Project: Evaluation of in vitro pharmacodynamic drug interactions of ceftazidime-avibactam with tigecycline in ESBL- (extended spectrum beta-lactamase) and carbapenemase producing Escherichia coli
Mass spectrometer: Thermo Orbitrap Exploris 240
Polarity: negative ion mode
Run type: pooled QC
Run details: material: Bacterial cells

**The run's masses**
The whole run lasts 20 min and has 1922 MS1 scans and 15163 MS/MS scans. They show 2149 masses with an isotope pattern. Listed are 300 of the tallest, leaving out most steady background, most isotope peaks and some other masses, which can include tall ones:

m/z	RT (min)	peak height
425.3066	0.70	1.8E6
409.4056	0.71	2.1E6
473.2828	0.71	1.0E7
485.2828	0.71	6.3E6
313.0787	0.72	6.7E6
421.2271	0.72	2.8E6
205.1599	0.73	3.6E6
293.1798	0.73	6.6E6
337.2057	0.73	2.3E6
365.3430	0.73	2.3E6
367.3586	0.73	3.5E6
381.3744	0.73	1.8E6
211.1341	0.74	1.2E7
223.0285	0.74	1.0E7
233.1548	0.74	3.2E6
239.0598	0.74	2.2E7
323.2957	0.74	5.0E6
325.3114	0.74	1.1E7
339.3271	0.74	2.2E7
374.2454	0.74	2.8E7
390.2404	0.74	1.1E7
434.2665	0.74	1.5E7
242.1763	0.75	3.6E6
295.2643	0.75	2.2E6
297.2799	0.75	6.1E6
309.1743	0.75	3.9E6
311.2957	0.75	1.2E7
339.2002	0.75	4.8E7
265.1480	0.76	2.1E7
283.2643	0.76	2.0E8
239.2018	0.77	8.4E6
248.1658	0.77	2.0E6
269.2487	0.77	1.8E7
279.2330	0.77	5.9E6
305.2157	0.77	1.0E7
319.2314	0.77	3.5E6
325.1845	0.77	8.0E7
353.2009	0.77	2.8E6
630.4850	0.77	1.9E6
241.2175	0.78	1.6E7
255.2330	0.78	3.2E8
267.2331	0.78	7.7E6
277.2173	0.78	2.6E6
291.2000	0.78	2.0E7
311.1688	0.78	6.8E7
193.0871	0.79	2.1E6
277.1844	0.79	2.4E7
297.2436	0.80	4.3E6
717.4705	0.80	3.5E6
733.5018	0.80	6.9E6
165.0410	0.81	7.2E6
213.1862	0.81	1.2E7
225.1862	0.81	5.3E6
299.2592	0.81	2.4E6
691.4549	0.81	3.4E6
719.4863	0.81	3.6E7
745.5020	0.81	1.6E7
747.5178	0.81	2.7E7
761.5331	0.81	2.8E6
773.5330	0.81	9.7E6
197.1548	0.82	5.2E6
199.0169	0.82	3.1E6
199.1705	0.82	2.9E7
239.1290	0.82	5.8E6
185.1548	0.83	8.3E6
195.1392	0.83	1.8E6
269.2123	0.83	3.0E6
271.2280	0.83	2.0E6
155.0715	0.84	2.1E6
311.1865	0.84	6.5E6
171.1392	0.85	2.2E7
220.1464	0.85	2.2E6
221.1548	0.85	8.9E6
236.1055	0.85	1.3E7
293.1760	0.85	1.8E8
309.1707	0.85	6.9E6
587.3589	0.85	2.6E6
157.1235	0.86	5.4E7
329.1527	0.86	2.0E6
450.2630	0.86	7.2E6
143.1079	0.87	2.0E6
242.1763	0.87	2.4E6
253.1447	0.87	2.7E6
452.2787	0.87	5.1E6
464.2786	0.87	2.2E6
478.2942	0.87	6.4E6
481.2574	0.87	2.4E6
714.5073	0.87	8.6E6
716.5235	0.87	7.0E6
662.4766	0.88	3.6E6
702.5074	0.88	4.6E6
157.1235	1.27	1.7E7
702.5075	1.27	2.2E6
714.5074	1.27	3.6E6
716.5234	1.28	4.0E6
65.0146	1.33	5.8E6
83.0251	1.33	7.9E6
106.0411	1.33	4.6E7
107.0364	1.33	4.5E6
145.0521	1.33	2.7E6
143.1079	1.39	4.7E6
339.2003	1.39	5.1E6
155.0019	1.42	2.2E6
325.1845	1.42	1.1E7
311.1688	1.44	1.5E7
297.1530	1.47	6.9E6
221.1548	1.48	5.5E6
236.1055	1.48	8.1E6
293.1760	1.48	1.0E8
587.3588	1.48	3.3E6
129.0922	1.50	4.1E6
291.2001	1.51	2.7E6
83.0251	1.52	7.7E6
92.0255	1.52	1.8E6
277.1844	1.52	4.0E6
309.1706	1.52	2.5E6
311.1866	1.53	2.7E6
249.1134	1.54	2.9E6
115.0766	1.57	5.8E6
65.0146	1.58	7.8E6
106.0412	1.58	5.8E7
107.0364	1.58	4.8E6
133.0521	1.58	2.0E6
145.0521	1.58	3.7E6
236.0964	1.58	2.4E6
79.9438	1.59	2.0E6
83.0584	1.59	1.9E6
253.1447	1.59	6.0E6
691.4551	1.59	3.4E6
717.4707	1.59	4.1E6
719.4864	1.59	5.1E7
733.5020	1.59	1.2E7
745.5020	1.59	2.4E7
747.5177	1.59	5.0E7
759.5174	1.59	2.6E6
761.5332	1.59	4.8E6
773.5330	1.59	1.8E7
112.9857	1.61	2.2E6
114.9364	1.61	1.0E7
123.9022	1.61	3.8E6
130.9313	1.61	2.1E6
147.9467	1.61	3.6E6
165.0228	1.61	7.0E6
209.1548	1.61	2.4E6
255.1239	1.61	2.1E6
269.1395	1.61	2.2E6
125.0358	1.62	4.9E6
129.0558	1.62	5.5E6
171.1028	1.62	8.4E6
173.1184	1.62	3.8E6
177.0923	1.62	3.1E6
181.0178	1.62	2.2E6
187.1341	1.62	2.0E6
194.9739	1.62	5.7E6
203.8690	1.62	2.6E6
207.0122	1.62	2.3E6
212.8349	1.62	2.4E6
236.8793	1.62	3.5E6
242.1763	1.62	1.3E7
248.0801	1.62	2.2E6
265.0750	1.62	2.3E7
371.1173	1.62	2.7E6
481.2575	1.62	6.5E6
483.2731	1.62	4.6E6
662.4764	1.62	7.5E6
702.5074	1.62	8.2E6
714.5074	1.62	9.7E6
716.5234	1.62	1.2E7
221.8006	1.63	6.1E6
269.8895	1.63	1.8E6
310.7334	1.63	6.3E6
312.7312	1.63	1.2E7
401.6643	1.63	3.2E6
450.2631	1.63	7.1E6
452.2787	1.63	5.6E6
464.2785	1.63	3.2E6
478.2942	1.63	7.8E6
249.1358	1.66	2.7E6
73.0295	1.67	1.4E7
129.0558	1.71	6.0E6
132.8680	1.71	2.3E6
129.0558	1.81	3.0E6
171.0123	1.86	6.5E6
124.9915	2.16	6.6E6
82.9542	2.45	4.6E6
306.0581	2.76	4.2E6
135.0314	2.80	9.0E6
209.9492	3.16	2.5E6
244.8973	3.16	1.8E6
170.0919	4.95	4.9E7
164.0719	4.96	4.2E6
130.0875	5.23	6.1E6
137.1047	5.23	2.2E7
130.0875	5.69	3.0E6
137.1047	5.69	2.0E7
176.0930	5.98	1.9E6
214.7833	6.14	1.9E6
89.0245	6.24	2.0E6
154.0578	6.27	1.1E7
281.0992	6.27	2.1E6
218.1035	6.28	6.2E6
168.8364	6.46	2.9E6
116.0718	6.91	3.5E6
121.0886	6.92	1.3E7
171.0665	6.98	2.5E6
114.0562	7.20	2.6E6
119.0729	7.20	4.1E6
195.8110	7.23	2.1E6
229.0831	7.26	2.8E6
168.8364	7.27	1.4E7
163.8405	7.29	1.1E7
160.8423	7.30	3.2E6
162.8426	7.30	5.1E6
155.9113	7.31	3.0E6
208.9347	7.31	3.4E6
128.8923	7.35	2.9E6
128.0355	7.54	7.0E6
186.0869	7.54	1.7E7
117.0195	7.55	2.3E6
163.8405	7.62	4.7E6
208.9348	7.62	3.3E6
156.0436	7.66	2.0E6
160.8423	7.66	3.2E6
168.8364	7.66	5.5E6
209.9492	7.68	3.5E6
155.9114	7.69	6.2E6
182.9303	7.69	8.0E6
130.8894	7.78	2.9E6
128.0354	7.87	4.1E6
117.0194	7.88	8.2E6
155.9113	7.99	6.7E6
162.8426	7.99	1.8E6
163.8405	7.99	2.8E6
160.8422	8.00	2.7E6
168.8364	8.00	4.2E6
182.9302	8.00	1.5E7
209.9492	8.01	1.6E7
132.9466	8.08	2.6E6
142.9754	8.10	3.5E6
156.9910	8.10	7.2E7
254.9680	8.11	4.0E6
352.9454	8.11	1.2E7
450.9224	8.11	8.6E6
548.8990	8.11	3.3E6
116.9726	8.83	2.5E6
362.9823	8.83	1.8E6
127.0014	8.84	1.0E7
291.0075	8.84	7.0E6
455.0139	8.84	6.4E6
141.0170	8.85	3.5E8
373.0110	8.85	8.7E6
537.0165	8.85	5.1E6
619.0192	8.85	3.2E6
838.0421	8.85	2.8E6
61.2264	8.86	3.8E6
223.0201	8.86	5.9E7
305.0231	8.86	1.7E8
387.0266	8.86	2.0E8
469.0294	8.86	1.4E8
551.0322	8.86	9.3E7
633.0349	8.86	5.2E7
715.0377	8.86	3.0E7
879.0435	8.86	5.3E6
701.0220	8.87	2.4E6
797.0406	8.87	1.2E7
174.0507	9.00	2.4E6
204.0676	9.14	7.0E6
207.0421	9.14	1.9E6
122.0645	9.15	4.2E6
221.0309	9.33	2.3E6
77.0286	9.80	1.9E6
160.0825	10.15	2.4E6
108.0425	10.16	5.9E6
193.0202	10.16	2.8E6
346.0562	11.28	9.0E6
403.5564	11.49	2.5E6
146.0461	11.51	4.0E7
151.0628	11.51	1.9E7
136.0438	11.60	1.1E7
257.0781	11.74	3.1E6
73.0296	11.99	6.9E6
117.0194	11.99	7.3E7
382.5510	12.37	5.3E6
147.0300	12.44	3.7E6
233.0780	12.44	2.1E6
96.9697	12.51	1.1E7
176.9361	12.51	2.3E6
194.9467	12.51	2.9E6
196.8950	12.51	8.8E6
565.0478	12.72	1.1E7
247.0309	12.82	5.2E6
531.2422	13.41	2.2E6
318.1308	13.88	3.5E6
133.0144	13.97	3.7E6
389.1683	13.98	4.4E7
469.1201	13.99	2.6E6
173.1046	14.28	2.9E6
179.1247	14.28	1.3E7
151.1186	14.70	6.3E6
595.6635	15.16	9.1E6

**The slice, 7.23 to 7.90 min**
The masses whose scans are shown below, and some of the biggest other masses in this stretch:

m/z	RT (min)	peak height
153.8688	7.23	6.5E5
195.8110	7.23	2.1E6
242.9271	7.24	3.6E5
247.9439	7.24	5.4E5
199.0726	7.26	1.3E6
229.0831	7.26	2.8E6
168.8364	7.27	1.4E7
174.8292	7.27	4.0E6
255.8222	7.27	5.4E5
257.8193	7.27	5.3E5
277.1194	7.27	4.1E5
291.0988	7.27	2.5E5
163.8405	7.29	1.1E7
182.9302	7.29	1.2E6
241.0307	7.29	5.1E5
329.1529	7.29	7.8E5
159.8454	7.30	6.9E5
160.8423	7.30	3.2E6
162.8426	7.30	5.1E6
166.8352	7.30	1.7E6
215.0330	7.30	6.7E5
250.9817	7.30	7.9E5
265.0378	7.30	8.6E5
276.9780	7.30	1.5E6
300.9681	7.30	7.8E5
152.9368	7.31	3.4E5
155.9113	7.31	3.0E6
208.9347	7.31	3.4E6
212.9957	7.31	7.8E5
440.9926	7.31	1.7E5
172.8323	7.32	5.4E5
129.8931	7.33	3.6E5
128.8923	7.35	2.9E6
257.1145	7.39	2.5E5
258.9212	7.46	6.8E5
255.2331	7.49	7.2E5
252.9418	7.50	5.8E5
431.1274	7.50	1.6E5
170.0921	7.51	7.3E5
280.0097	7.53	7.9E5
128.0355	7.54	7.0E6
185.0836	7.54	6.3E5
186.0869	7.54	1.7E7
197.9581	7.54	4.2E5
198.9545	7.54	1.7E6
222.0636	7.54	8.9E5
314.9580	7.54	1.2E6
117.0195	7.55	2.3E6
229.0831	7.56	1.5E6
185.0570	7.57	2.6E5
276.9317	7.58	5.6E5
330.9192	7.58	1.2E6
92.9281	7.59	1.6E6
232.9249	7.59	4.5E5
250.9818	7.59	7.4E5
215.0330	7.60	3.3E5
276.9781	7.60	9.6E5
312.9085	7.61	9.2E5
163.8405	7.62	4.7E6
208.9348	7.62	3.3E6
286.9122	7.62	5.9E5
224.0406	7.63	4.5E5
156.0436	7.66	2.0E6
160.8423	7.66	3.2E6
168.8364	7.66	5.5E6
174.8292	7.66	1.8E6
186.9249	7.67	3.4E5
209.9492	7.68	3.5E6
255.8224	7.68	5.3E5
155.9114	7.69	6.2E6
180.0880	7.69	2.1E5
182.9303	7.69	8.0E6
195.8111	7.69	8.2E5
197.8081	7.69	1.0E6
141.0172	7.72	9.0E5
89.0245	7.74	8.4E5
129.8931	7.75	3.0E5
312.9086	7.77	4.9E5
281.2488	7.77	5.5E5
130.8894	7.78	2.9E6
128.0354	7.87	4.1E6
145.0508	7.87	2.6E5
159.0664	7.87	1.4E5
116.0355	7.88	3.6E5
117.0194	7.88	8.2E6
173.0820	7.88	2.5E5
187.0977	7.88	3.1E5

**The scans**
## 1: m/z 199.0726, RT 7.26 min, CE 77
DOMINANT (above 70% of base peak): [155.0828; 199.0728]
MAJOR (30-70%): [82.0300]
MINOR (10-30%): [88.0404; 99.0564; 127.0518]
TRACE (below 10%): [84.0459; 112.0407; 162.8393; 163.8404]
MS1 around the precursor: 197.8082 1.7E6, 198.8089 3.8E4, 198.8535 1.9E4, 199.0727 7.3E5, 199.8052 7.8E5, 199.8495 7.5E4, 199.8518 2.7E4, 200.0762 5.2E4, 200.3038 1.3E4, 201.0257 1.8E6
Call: [M-H]- of C8H12N2O4; probably 2-[[(2S)-5-oxopyrrolidine-2-carbonyl]amino]propanoic acid, CC(NC(=O)C1CCC(=O)N1)C(=O)O or a near isomer. (p = 0.72). Class: Carboxylic acids and derivatives.
Peaks: 199.0728 C8H11N2O4- precursor | 155.0828 C7H11N2O2- | 127.0518 C5H7N2O2- | 112.0407 C5H6NO2- | 99.0564 C4H7N2O- | 88.0404 C3H6NO2- | 84.0459 C4H6NO- | 82.0300 C4H4NO-

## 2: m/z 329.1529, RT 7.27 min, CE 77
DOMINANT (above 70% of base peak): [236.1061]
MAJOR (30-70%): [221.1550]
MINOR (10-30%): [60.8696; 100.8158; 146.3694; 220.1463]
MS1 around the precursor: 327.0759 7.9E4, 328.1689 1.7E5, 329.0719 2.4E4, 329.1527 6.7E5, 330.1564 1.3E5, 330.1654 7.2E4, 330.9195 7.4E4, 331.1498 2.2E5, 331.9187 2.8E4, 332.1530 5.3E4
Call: Likely formula C17H26O4 ([M+Cl]-, ion C17H26ClO4-).

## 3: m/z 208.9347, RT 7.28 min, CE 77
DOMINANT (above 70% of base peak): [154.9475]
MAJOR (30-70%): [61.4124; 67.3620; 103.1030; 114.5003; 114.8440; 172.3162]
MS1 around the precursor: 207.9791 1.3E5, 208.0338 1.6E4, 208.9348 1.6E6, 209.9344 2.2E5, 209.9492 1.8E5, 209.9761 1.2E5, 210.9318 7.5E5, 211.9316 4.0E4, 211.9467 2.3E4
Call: Reads as inorganic or metal-containing ion. This scan alone may not settle the call. (p = 0.75)

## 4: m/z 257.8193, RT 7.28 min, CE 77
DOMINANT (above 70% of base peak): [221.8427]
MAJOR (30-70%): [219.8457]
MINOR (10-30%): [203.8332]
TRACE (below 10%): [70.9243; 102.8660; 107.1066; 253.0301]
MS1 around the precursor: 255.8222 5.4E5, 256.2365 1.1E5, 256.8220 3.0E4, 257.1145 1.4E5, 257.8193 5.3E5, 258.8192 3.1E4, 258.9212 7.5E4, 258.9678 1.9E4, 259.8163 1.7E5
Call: Reads as inorganic or metal-containing ion. (p = 0.80)

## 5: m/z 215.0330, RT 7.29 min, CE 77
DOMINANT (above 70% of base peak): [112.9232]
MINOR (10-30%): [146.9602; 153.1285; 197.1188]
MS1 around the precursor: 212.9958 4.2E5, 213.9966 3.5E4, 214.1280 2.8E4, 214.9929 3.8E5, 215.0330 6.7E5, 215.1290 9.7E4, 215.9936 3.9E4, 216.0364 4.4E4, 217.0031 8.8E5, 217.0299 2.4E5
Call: Best ion formula, uncertain: C5H12O7P-.

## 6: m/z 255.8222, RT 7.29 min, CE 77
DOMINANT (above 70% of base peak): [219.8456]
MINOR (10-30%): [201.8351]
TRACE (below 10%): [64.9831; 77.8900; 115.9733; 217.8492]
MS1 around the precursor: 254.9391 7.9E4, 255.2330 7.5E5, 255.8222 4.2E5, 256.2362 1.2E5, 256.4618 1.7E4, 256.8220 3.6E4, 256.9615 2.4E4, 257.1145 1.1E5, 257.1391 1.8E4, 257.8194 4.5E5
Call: Reads as inorganic or metal-containing ion. This scan alone may not settle the call. (p = 0.78)

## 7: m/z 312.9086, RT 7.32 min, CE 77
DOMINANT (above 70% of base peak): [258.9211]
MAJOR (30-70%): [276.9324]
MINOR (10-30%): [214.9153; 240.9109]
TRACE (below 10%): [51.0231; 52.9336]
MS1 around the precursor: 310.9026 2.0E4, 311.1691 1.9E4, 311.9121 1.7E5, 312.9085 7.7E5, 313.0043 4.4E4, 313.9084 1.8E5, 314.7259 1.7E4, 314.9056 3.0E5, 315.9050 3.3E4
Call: Probably not a sample metabolite as such: silver adduct ion, AgC8H4N3O2S-. (p = 0.55)

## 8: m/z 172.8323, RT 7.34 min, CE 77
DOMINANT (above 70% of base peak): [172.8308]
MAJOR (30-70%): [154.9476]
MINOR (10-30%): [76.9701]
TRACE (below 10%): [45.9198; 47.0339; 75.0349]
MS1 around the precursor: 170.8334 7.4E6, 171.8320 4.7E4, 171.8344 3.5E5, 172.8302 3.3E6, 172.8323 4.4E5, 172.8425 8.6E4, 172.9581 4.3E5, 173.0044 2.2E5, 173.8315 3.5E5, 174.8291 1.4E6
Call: Reads as inorganic or metal-containing ion. (p = 0.65)

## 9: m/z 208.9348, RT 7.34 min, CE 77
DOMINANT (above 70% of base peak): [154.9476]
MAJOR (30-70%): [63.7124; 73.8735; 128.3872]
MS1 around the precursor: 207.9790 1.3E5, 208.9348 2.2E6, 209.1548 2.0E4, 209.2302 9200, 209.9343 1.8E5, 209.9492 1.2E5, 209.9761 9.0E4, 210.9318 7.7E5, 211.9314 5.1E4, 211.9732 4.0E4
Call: Reads as inorganic or metal-containing ion. This scan alone may not settle the call. (p = 0.78)

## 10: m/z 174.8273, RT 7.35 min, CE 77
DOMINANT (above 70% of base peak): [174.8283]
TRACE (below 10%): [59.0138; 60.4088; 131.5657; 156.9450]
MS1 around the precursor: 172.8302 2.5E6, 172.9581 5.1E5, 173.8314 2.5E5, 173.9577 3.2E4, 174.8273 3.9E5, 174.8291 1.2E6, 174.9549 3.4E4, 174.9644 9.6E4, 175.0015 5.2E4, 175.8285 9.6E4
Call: Reads as inorganic or metal-containing ion. This scan alone may not settle the call. (p = 0.78)

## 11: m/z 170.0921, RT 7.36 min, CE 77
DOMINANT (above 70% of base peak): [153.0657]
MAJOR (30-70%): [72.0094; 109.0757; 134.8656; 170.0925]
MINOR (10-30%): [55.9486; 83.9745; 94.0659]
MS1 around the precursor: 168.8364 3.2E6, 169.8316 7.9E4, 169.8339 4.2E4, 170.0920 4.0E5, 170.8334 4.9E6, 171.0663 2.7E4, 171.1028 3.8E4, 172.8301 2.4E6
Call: Precursor loses NH3 to 153.0657. No formula scored well. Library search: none.

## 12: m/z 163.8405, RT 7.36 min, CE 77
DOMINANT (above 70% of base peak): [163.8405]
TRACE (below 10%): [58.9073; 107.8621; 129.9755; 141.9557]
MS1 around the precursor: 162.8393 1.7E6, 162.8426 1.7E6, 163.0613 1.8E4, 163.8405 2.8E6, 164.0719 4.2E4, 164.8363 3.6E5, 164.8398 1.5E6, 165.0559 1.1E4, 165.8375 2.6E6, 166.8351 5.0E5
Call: Reads as inorganic or metal-containing ion. (p = 0.65)

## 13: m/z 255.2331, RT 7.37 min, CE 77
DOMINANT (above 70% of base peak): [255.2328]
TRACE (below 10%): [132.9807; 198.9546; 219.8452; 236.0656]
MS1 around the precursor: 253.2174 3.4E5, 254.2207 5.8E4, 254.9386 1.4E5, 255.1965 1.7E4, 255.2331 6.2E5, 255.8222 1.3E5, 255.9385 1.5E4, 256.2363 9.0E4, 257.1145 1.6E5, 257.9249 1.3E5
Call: The ion is C16H31O2-.

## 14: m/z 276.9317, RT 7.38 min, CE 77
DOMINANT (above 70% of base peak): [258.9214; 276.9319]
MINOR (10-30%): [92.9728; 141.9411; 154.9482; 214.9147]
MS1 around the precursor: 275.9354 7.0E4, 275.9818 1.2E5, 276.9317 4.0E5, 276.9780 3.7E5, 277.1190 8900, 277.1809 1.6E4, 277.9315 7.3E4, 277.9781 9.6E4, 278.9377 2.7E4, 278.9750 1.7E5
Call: Reads as inorganic or metal-containing ion. (p = 0.65)

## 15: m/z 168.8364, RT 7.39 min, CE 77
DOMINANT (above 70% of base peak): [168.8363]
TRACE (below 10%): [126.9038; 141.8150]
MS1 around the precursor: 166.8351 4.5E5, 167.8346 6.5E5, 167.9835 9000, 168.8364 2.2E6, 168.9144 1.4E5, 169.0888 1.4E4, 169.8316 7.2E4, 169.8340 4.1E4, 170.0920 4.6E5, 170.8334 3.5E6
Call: Reads as inorganic or metal-containing ion. This scan alone may not settle the call. (p = 0.78)

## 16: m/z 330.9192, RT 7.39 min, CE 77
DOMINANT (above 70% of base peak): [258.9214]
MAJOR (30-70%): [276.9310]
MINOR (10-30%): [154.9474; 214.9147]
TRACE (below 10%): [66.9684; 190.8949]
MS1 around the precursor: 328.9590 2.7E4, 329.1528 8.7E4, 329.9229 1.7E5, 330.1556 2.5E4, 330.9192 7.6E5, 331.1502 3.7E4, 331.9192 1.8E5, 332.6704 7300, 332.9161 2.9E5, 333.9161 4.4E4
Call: Reads as inorganic or metal-containing ion. (p = 0.80)

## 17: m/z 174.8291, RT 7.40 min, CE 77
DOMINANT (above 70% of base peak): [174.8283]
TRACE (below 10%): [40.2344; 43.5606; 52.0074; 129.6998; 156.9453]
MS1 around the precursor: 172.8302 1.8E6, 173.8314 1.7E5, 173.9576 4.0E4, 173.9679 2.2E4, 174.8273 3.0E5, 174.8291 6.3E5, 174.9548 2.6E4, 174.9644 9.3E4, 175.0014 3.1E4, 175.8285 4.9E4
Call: Reads as inorganic or metal-containing ion. This scan alone may not settle the call. (p = 0.78)

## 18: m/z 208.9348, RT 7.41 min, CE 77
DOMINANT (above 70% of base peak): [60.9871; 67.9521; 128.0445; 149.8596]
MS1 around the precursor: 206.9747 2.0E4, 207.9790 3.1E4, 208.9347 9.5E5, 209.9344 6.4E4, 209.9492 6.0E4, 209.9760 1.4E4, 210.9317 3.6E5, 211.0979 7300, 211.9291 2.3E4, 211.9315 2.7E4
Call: Reads as inorganic or metal-containing ion. (p = 0.65)

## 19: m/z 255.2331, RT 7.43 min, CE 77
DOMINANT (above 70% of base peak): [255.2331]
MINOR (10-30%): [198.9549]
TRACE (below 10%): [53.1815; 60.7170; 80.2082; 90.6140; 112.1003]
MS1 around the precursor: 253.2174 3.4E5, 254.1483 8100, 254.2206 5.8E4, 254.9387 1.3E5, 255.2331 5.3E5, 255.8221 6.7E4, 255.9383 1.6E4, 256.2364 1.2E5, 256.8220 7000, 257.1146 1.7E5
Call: The ion is C16H31O2-. This scan alone may not settle the call.

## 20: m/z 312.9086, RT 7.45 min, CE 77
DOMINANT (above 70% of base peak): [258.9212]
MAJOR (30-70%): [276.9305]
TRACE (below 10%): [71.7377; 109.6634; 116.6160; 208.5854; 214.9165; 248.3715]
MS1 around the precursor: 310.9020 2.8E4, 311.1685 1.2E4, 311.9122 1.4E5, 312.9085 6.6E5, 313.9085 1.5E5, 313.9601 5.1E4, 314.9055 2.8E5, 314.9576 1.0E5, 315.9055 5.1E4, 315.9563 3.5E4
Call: Probably not a sample metabolite as such: silver adduct ion, AgC8H4N3O2S-. (p = 0.55)

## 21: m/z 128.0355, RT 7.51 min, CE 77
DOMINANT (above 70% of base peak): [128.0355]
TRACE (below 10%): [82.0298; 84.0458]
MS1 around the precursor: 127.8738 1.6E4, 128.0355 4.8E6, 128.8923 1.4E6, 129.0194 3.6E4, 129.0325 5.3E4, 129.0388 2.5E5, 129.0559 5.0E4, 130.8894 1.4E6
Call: The ion is C5H6NO3-. (p = 1.00). Class: Carboxylic acids and derivatives.
Peaks: 128.0355 C5H6NO3- precursor | 84.0458 C4H6NO- | 82.0298 C4H4NO-

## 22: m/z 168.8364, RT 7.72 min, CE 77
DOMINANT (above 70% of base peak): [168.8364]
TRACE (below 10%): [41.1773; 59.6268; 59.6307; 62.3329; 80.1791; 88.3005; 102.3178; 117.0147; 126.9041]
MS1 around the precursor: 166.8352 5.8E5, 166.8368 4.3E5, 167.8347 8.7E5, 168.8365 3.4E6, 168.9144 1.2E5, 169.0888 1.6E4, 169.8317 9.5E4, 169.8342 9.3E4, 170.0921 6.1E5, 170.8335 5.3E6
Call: Reads as inorganic or metal-containing ion. This scan alone may not settle the call. (p = 0.77)

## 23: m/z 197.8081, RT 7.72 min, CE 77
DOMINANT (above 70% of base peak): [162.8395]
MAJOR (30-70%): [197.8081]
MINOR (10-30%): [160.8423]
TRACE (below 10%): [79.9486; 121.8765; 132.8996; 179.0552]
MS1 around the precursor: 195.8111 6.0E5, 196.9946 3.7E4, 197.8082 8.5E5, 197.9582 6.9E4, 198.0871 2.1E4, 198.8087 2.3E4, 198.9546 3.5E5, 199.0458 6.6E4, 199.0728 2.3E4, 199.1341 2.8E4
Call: Reads as inorganic or metal-containing ion. (p = 0.65)

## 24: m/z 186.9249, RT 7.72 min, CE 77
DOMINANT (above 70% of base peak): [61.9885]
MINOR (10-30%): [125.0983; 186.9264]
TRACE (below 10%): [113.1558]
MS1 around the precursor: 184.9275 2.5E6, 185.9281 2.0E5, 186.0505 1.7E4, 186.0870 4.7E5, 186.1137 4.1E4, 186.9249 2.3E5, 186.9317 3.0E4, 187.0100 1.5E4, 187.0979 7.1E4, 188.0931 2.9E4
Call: Reads as inorganic or metal-containing ion. This scan alone may not settle the call. (p = 0.78)

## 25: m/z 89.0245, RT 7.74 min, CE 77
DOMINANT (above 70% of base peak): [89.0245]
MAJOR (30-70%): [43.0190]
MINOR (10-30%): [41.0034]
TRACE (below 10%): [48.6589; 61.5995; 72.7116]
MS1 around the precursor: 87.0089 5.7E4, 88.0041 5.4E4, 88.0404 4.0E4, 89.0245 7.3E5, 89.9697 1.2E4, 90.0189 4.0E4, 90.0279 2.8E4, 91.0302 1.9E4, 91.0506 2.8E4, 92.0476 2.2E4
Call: The ion is C3H5O3-. (p = 1.00).
Peaks: 89.0245 C3H5O3- precursor | 43.0190 C2H3O- | 41.0034 C2HO-

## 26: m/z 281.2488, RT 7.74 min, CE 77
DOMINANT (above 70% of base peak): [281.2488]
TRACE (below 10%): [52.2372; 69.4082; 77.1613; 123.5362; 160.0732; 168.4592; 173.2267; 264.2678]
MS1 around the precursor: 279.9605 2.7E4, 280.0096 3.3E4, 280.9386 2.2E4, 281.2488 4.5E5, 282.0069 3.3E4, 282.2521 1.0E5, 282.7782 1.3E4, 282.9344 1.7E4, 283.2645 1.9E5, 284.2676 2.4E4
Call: The ion is C18H33O2-. This scan alone may not settle the call.

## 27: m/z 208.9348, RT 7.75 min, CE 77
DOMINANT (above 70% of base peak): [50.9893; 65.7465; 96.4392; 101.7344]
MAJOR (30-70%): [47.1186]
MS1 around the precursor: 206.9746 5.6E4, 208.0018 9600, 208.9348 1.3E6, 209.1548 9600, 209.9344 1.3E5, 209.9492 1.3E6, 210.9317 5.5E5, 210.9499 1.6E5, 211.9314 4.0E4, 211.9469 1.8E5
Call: Best ion formula, uncertain: C5H3Cl2N2OS-. This scan alone may not settle the call. Much of the strong signal is not assigned to this ion.

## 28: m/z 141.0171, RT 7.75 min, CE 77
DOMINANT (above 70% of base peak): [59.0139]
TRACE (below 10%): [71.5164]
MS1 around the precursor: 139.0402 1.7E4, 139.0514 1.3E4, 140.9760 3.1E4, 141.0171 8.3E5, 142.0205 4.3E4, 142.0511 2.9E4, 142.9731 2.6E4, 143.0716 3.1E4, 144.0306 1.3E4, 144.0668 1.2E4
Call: Best ion formula, uncertain: C4H6NaO4-. This ion alone may not settle the call. (p = 0.83).
Peaks: 59.0139 C2H3O2-

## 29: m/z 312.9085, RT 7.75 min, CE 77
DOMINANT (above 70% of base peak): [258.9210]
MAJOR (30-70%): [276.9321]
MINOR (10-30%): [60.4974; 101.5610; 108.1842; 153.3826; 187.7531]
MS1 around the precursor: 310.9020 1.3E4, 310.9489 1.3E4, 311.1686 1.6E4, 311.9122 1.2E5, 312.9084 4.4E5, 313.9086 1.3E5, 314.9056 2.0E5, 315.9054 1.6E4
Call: Probably not a sample metabolite as such: silver adduct ion, AgC8H4N3O2S-. (p = 0.55)

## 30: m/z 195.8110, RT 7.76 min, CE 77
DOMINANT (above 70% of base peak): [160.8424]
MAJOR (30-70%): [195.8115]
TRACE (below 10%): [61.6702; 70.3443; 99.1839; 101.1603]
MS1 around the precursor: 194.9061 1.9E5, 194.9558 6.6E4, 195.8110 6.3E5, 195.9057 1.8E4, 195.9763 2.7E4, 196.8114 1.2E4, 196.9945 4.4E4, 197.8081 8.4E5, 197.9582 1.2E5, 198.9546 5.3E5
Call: Reads as inorganic or metal-containing ion. This scan alone may not settle the call. (p = 0.77)

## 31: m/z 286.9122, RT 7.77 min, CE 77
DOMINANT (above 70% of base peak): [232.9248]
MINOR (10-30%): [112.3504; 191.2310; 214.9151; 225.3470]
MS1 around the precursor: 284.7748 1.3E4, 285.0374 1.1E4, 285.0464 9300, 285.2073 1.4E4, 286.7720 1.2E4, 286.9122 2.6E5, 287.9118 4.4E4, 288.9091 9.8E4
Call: Reads as inorganic or metal-containing ion. This scan alone may not settle the call. (p = 0.78)

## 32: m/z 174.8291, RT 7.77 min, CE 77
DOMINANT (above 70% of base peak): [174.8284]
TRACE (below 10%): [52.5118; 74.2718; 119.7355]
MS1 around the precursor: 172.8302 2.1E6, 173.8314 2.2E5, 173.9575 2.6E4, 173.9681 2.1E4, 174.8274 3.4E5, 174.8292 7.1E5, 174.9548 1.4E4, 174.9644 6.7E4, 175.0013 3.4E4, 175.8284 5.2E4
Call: Reads as inorganic or metal-containing ion. This scan alone may not settle the call. (p = 0.78)

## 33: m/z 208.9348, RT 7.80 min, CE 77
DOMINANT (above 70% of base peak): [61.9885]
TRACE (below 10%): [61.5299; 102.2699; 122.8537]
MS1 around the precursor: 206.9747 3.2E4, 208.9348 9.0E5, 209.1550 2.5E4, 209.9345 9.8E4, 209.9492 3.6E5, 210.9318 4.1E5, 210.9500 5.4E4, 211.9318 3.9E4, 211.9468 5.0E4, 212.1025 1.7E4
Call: Best ion formula, uncertain: C5H3Cl2N2OS-. This scan alone may not settle the call. Much of the strong signal is not assigned to this ion.

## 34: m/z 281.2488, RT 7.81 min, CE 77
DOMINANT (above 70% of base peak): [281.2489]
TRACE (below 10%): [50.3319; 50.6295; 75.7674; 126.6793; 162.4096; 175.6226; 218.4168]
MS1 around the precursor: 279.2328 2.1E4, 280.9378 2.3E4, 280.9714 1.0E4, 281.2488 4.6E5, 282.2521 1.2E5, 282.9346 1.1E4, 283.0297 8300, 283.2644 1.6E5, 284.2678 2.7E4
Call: Best ion formula, uncertain: C18H33O2-. This scan alone may not settle the call.

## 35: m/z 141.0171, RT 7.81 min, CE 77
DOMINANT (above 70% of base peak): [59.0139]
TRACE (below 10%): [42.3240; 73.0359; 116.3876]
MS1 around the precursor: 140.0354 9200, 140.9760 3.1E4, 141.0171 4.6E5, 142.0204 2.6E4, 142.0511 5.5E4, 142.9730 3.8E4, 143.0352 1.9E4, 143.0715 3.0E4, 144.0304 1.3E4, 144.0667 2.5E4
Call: Best ion formula, uncertain: C4H6NaO4-. This ion alone may not settle the call. (p = 0.86).
Peaks: 59.0139 C2H3O2-

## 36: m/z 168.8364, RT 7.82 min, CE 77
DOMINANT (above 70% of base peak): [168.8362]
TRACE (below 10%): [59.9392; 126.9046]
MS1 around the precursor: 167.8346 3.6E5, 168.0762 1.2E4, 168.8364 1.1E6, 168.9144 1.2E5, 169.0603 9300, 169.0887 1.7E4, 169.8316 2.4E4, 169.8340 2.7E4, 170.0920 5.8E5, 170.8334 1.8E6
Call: Reads as inorganic or metal-containing ion. This scan alone may not settle the call. (p = 0.78)

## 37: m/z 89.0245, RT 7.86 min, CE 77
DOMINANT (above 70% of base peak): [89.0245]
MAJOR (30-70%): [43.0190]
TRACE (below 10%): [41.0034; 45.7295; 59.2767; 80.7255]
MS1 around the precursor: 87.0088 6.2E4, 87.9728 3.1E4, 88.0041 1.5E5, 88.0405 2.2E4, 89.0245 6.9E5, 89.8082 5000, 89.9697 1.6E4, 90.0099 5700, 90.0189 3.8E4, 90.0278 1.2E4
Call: The ion is C3H5O3-. (p = 1.00).
Peaks: 89.0245 C3H5O3- precursor | 43.0190 C2H3O- | 41.0034 C2HO-

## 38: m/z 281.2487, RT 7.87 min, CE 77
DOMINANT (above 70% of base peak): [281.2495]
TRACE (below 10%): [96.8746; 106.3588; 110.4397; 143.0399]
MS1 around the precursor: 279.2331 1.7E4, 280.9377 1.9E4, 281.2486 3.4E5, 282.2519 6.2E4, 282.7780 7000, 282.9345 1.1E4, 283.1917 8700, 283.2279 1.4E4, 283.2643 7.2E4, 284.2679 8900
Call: The ion is C18H33O2-. This scan alone may not settle the call.

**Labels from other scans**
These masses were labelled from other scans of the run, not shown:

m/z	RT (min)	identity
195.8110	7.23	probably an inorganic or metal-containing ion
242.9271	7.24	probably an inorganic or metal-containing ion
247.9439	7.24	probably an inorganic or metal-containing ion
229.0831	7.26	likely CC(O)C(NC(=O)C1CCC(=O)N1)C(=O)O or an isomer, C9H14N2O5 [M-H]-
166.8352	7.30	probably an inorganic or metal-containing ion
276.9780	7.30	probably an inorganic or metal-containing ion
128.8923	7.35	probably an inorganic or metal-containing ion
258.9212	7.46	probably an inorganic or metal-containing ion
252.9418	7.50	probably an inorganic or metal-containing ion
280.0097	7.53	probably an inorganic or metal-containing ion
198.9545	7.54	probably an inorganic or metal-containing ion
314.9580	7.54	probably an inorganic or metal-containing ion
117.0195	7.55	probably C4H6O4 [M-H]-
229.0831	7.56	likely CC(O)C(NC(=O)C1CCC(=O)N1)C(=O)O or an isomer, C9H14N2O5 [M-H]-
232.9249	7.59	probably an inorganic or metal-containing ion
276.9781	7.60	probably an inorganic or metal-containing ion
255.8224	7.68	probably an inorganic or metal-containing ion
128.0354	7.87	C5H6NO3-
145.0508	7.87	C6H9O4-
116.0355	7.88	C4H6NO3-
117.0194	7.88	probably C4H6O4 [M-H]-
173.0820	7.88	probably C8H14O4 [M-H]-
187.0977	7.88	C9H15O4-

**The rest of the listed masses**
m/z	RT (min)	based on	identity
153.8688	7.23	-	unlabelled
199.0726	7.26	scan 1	likely 2-[[(2S)-5-oxopyrrolidine-2-carbonyl]amino]propanoic acid or an isomer, C8H12N2O4 [M-H]-
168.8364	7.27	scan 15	probably an inorganic or metal-containing ion
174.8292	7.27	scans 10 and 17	probably an inorganic or metal-containing ion
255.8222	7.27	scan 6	probably an inorganic or metal-containing ion
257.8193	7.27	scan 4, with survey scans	probably an isotope peak of 255.8222
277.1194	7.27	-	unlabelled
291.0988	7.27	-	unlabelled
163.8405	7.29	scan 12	probably an inorganic or metal-containing ion
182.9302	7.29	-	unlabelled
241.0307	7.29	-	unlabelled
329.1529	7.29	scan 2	probably C17H26O4 [M+Cl]-
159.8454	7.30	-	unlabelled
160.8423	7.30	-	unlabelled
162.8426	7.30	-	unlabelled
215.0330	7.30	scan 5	tentatively C5H12O7P-
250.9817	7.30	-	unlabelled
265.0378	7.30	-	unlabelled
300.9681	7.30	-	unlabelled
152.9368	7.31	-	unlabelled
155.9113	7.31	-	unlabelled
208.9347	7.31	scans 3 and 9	probably an inorganic or metal-containing ion
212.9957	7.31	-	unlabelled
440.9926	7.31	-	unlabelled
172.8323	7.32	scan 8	probably an inorganic or metal-containing ion
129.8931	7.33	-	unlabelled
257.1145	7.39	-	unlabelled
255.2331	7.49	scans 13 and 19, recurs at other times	probably C16H31O2- (perhaps background, or a peak's tail)
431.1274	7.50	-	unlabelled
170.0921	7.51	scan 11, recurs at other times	unlabelled (perhaps background, or a peak's tail)
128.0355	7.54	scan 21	C5H6NO3-
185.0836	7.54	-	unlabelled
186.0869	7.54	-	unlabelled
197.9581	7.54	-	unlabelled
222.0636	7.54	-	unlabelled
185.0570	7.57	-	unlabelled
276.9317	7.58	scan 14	probably an inorganic or metal-containing ion
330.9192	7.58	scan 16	probably an inorganic or metal-containing ion
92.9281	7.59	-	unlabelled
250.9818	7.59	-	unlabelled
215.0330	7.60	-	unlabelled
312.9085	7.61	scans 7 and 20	probably a silver adduct ion
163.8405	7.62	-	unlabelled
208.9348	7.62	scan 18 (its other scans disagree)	probably an inorganic or metal-containing ion
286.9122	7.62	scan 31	probably an inorganic or metal-containing ion
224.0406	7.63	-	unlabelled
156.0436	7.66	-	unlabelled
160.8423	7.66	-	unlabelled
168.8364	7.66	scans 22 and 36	probably an inorganic or metal-containing ion
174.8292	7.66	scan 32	probably an inorganic or metal-containing ion
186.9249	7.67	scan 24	probably an inorganic or metal-containing ion
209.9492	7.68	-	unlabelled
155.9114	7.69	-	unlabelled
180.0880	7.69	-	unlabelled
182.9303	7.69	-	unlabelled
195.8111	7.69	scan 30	probably an inorganic or metal-containing ion
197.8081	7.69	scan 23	probably an inorganic or metal-containing ion
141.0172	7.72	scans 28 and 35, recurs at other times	tentatively C4H6NaO4- (perhaps background, or a peak's tail)
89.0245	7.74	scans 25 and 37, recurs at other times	C3H5O3- (perhaps background, or a peak's tail)
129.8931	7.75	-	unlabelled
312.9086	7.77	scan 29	probably a silver adduct ion
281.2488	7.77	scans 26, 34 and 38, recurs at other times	probably C18H33O2- (perhaps background, or a peak's tail)
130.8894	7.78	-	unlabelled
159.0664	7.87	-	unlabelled